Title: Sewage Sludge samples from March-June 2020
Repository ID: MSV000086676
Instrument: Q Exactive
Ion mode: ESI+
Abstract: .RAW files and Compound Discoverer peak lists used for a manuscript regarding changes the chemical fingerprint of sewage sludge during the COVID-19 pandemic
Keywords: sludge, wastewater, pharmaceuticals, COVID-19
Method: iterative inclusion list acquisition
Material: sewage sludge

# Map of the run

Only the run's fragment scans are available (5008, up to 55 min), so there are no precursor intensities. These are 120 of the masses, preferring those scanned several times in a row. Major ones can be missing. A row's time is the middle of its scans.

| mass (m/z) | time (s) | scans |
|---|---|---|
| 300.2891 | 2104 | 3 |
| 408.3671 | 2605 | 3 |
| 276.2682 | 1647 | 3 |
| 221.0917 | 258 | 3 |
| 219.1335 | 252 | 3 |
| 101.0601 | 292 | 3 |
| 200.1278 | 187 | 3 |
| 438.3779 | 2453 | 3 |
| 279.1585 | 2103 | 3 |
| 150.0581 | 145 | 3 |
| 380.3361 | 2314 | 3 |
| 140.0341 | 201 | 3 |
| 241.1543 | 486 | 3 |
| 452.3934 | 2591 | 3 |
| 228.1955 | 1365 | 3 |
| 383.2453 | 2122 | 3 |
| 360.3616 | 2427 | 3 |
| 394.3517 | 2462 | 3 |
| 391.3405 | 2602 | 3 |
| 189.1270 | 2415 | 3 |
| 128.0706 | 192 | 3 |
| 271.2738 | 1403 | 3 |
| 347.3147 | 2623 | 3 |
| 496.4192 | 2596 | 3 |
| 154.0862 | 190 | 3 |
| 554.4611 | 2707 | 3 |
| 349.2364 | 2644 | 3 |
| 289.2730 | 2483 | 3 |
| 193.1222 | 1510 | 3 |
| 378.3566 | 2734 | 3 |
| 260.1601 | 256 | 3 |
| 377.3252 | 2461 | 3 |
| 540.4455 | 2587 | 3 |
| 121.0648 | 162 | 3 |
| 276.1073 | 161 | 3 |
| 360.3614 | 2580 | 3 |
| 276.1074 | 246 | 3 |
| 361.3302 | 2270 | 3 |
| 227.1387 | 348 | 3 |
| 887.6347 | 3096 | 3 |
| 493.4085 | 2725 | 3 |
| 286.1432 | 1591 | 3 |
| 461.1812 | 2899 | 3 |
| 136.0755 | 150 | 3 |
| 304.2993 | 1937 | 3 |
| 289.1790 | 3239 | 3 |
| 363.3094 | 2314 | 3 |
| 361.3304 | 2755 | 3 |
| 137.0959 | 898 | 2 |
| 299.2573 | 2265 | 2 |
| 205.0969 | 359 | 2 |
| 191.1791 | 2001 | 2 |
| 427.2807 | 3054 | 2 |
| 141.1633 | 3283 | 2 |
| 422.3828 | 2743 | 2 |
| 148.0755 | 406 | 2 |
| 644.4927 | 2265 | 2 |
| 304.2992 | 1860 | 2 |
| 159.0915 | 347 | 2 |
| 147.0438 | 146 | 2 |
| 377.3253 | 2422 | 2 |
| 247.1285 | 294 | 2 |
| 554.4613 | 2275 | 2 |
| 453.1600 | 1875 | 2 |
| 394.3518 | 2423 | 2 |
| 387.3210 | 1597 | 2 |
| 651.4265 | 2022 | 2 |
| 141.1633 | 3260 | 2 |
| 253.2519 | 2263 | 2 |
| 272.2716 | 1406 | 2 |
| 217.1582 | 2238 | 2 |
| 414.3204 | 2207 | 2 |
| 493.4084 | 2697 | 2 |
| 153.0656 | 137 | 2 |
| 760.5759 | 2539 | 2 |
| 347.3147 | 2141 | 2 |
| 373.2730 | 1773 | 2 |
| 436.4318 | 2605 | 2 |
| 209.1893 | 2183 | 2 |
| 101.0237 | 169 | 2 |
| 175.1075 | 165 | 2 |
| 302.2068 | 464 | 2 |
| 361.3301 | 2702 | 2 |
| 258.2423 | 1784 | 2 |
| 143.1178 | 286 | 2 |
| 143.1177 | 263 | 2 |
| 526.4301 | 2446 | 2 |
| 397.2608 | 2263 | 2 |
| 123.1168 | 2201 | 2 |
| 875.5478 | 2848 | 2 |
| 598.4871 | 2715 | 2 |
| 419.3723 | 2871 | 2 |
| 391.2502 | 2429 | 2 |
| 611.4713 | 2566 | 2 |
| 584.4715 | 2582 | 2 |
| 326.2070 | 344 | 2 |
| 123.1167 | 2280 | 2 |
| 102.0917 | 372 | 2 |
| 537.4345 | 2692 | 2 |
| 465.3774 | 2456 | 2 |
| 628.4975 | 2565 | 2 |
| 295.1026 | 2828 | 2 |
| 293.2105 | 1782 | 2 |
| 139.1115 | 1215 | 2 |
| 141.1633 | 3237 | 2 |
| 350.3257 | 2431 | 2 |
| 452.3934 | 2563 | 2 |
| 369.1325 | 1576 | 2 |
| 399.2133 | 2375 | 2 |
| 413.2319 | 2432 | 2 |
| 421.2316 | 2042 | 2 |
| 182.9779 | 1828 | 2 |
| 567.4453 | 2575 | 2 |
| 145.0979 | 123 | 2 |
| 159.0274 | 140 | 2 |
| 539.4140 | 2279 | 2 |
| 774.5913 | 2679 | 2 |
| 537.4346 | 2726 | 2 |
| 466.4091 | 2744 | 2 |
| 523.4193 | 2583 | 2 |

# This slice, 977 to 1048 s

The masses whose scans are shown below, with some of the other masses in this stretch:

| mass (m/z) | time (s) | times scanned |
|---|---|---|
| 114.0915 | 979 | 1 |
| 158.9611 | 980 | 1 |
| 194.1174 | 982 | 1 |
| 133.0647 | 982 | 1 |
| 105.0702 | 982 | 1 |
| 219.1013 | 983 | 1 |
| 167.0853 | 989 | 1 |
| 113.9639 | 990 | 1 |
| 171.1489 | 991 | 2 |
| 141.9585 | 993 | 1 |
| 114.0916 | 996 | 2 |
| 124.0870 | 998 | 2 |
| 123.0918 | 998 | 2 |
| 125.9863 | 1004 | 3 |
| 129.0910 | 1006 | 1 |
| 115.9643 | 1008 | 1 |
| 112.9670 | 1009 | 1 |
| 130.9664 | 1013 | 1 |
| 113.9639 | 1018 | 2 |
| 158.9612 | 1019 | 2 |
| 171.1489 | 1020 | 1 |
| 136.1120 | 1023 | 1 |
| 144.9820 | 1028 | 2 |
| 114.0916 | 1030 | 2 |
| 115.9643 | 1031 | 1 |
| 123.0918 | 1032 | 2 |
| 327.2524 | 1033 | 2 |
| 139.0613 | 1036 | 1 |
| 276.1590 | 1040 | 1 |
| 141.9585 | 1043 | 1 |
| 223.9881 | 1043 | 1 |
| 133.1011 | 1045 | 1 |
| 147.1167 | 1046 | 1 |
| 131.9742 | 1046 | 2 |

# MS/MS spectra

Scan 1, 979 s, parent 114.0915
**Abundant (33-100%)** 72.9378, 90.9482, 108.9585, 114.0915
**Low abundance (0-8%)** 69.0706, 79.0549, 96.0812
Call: Fragments: 96.0812 C6H10N+, 79.0549 C6H7+, 69.0706 C5H9+. Ion formula probably C6H12NO+. Much of the strong signal is not assigned to this ion.

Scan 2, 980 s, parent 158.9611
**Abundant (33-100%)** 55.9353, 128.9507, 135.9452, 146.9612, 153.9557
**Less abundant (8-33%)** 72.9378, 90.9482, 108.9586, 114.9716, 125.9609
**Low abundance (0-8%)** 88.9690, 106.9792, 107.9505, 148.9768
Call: Reads as inorganic or metal-containing ion. Confidence 0.80.

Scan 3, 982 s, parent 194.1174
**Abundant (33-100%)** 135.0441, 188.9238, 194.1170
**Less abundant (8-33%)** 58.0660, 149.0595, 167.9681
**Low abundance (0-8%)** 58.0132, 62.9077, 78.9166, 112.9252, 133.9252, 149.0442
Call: Fragment formulas: 149.0595 C9H9O2+, 135.0441 C8H7O2+, 58.0660 C3H8N+. Composition C11H16NO2+; not identified further.

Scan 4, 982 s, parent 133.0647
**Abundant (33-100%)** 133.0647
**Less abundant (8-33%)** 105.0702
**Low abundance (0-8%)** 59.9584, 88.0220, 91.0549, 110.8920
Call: Fragments: 105.0702 C8H9+, 91.0549 C7H7+. Composition C9H9O+; not identified further. Confidence 0.97.

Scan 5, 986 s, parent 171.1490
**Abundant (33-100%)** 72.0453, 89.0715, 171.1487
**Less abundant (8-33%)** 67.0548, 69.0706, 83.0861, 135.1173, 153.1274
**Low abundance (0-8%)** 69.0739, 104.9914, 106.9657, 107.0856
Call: [M+H]+ of C9H18N2O; best candidate, uncertain: 3-Cyclohexyl-1,1-dimethylurea, CN(C)C(=O)NC1CCCCC1. Confidence 0.59.
Chance of each structure for C9H18N2O [M+H]+:
  3-Cyclohexyl-1,1-dimethylurea, CN(C)C(=O)NC1CCCCC1 (59%)
  something else (41%)

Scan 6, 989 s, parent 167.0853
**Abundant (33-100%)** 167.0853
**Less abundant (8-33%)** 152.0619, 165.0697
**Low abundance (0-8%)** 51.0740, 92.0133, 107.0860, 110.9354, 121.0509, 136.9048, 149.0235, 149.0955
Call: Composition C13H11+; not identified further.

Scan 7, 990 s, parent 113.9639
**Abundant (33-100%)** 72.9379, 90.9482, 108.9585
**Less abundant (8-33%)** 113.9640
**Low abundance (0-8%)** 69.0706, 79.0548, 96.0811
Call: Likely iron adduct ion: FeC2H4NO+. Confidence 0.97.

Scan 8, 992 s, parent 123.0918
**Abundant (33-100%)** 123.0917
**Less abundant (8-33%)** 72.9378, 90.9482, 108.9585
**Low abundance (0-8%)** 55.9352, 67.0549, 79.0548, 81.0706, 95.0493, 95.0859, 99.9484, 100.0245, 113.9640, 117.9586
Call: Ion formula probably C7H11N2+. This spectrum alone may not be enough to confirm it.

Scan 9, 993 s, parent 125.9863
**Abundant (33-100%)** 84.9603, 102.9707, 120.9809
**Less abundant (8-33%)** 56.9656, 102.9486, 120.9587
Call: Reads as inorganic or metal-containing ion. Confidence 0.80.

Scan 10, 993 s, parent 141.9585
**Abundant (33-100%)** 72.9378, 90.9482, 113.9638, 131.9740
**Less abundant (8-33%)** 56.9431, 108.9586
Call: Reads as inorganic or metal-containing ion. Confidence 0.80.

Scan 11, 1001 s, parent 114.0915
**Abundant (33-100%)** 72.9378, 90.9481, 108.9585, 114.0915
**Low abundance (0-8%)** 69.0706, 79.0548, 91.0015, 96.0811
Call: Assigned ions: 96.0811 C6H10N+, 79.0548 C6H7+, 69.0706 C5H9+. Ion formula probably C6H12NO+. Much of the strong signal is not assigned to this ion.

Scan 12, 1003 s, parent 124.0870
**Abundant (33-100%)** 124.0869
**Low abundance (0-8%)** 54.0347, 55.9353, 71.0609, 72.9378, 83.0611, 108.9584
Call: Peaks explained: 83.0611 C4H7N2+, 71.0609 C3H7N2+, 54.0347 C3H4N+. Ion formula probably C6H10N3+. Confidence 0.62.

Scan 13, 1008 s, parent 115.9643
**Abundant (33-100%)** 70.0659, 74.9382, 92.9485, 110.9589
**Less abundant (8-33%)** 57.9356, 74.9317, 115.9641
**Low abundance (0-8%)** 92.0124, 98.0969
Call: Reads as inorganic or metal-containing ion. Confidence 0.80.

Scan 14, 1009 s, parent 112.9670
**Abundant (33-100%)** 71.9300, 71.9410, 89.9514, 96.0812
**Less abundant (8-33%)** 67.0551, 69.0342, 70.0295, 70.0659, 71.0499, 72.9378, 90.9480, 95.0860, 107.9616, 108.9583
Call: Reads as inorganic or metal-containing ion. Confidence 0.80.

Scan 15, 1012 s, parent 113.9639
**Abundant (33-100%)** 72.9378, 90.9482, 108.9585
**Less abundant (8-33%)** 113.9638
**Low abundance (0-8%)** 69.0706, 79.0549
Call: Likely iron adduct ion: FeC2H4NO+. Confidence 0.97.

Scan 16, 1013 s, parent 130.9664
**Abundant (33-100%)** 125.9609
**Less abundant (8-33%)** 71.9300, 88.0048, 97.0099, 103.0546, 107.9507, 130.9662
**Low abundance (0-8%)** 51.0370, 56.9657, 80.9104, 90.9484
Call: Reads as inorganic or metal-containing ion. Confidence 0.80.

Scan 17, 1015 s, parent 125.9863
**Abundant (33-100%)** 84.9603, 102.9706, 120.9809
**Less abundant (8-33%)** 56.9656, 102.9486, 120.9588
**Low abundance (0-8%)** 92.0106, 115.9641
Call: Reads as inorganic or metal-containing ion. Confidence 0.80.

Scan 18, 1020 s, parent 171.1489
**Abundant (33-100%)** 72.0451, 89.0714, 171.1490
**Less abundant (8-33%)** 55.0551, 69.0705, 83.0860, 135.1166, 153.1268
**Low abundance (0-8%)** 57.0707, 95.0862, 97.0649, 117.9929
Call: Fragments: 89.0714 C3H9N2O+, 72.0451 C3H6NO+, 69.0705 C5H9+. [M+H]+ of C9H18N2O; best candidate, uncertain: 3-Cyclohexyl-1,1-dimethylurea, CN(C)C(=O)NC1CCCCC1. Confidence 0.60.
Chance of each structure for C9H18N2O [M+H]+:
  3-Cyclohexyl-1,1-dimethylurea, CN(C)C(=O)NC1CCCCC1 (60%)
  something else (40%)

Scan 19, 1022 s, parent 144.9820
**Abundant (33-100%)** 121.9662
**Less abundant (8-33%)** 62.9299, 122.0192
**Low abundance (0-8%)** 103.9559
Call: Reads as inorganic or metal-containing ion. Confidence 0.80.

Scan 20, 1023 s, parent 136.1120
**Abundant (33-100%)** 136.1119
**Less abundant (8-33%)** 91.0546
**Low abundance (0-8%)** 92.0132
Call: Composition C9H14N+; not identified further. This scan alone may not settle the call. Confidence 0.95.

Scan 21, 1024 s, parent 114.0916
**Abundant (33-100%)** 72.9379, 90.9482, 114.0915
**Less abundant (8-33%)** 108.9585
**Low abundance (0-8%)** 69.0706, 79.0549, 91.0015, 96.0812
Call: Fragments: 96.0812 C6H10N+, 79.0549 C6H7+. Ion formula probably C6H12NO+. Much of the strong signal is not assigned to this ion.

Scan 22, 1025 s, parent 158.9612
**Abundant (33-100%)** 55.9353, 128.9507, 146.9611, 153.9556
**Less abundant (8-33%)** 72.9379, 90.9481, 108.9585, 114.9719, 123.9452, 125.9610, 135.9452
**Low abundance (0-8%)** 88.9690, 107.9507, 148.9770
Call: Reads as inorganic or metal-containing ion. Confidence 0.80.

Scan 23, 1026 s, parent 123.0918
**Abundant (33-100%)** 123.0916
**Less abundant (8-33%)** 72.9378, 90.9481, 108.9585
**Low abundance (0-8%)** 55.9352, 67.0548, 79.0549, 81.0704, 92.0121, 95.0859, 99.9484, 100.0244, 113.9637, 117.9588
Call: Ion formula probably C7H11N2+. This spectrum alone may not be enough to confirm it.

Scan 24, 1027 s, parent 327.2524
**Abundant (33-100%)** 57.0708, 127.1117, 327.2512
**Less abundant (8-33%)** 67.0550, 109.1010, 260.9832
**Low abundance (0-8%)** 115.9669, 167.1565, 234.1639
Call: Small ions: 127.1117 C8H15O+, 109.1010 C8H13+.

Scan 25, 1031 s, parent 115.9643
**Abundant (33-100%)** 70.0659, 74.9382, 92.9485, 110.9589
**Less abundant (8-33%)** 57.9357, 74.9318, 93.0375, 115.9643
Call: Reads as inorganic or metal-containing ion. Confidence 0.80.

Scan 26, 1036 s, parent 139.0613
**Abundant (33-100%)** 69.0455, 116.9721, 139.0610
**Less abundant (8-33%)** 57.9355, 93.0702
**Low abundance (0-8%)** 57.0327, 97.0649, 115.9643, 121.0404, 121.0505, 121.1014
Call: Small ions: 97.0649 C6H9O+, 93.0702 C7H9+.

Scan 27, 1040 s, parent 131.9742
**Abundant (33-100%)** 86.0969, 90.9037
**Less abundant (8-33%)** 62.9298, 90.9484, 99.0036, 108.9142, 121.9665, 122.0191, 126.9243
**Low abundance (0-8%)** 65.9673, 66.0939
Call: Reads as inorganic or metal-containing ion. This scan alone may not settle the call. Confidence 0.68.

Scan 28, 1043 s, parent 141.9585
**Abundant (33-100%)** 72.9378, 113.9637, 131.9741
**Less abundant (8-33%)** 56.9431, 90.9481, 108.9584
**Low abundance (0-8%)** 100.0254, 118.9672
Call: Reads as inorganic or metal-containing ion. Confidence 0.80.

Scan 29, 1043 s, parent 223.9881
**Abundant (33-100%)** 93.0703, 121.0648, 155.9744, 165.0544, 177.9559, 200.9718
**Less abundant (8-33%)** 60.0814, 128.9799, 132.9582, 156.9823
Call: Reads as inorganic or metal-containing ion. This scan alone may not settle the call. Confidence 0.78.

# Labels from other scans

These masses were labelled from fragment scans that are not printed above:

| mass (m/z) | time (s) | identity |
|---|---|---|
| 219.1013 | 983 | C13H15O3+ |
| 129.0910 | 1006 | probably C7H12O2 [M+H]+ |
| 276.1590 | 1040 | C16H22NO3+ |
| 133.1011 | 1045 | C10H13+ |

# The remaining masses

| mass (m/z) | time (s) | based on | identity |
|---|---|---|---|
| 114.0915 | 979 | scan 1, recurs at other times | tentatively C6H12NO+ (the spectrum may be mixed) (perhaps background, or a peak's tail) |
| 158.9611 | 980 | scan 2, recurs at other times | probably an inorganic or metal-containing ion (perhaps background, or a peak's tail) |
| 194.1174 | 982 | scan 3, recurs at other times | probably C11H16NO2+ (perhaps background, or a peak's tail) |
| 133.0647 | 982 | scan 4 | C9H9O+ |
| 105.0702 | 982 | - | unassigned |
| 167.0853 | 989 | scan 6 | probably C13H11+ |
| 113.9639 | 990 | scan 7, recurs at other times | probably an iron adduct ion (perhaps background, or a peak's tail) |
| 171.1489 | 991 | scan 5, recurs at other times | tentatively 3-Cyclohexyl-1,1-dimethylurea, C9H18N2O [M+H]+ (perhaps background, or a peak's tail) |
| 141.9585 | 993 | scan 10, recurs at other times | probably an inorganic or metal-containing ion (perhaps background, or a peak's tail) |
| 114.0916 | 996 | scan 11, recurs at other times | tentatively C6H12NO+ (the spectrum may be mixed) (perhaps background, or a peak's tail) |
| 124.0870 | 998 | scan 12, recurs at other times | tentatively C6H10N3+ (perhaps background, or a peak's tail) |
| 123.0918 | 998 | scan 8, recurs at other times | tentatively C7H11N2+ (perhaps background, or a peak's tail) |
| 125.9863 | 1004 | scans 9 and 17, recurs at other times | probably an inorganic or metal-containing ion (perhaps background, or a peak's tail) |
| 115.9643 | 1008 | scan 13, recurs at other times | probably an inorganic or metal-containing ion (perhaps background, or a peak's tail) |
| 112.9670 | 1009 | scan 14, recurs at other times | probably an inorganic or metal-containing ion (perhaps background, or a peak's tail) |
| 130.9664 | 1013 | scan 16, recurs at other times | probably an inorganic or metal-containing ion (perhaps background, or a peak's tail) |
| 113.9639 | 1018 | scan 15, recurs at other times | probably an iron adduct ion (perhaps background, or a peak's tail) |
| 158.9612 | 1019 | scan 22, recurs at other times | probably an inorganic or metal-containing ion (perhaps background, or a peak's tail) |
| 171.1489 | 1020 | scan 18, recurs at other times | tentatively 3-Cyclohexyl-1,1-dimethylurea, C9H18N2O [M+H]+ (perhaps background, or a peak's tail) |
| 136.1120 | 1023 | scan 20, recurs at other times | probably C9H14N+ (perhaps background, or a peak's tail) |
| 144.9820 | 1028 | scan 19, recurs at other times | probably an inorganic or metal-containing ion (perhaps background, or a peak's tail) |
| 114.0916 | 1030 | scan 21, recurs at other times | tentatively C6H12NO+ (the spectrum may be mixed) (perhaps background, or a peak's tail) |
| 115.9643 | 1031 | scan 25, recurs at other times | probably an inorganic or metal-containing ion (perhaps background, or a peak's tail) |
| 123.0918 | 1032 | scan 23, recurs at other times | tentatively C7H11N2+ (perhaps background, or a peak's tail) |
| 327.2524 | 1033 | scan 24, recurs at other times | unassigned (perhaps background, or a peak's tail) |
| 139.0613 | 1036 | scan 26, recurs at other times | unassigned (perhaps background, or a peak's tail) |
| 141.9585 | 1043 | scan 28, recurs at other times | probably an inorganic or metal-containing ion (perhaps background, or a peak's tail) |
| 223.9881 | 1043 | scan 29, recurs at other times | probably an inorganic or metal-containing ion (perhaps background, or a peak's tail) |
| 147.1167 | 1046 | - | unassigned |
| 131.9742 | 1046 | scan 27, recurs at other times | probably an inorganic or metal-containing ion (perhaps background, or a peak's tail) |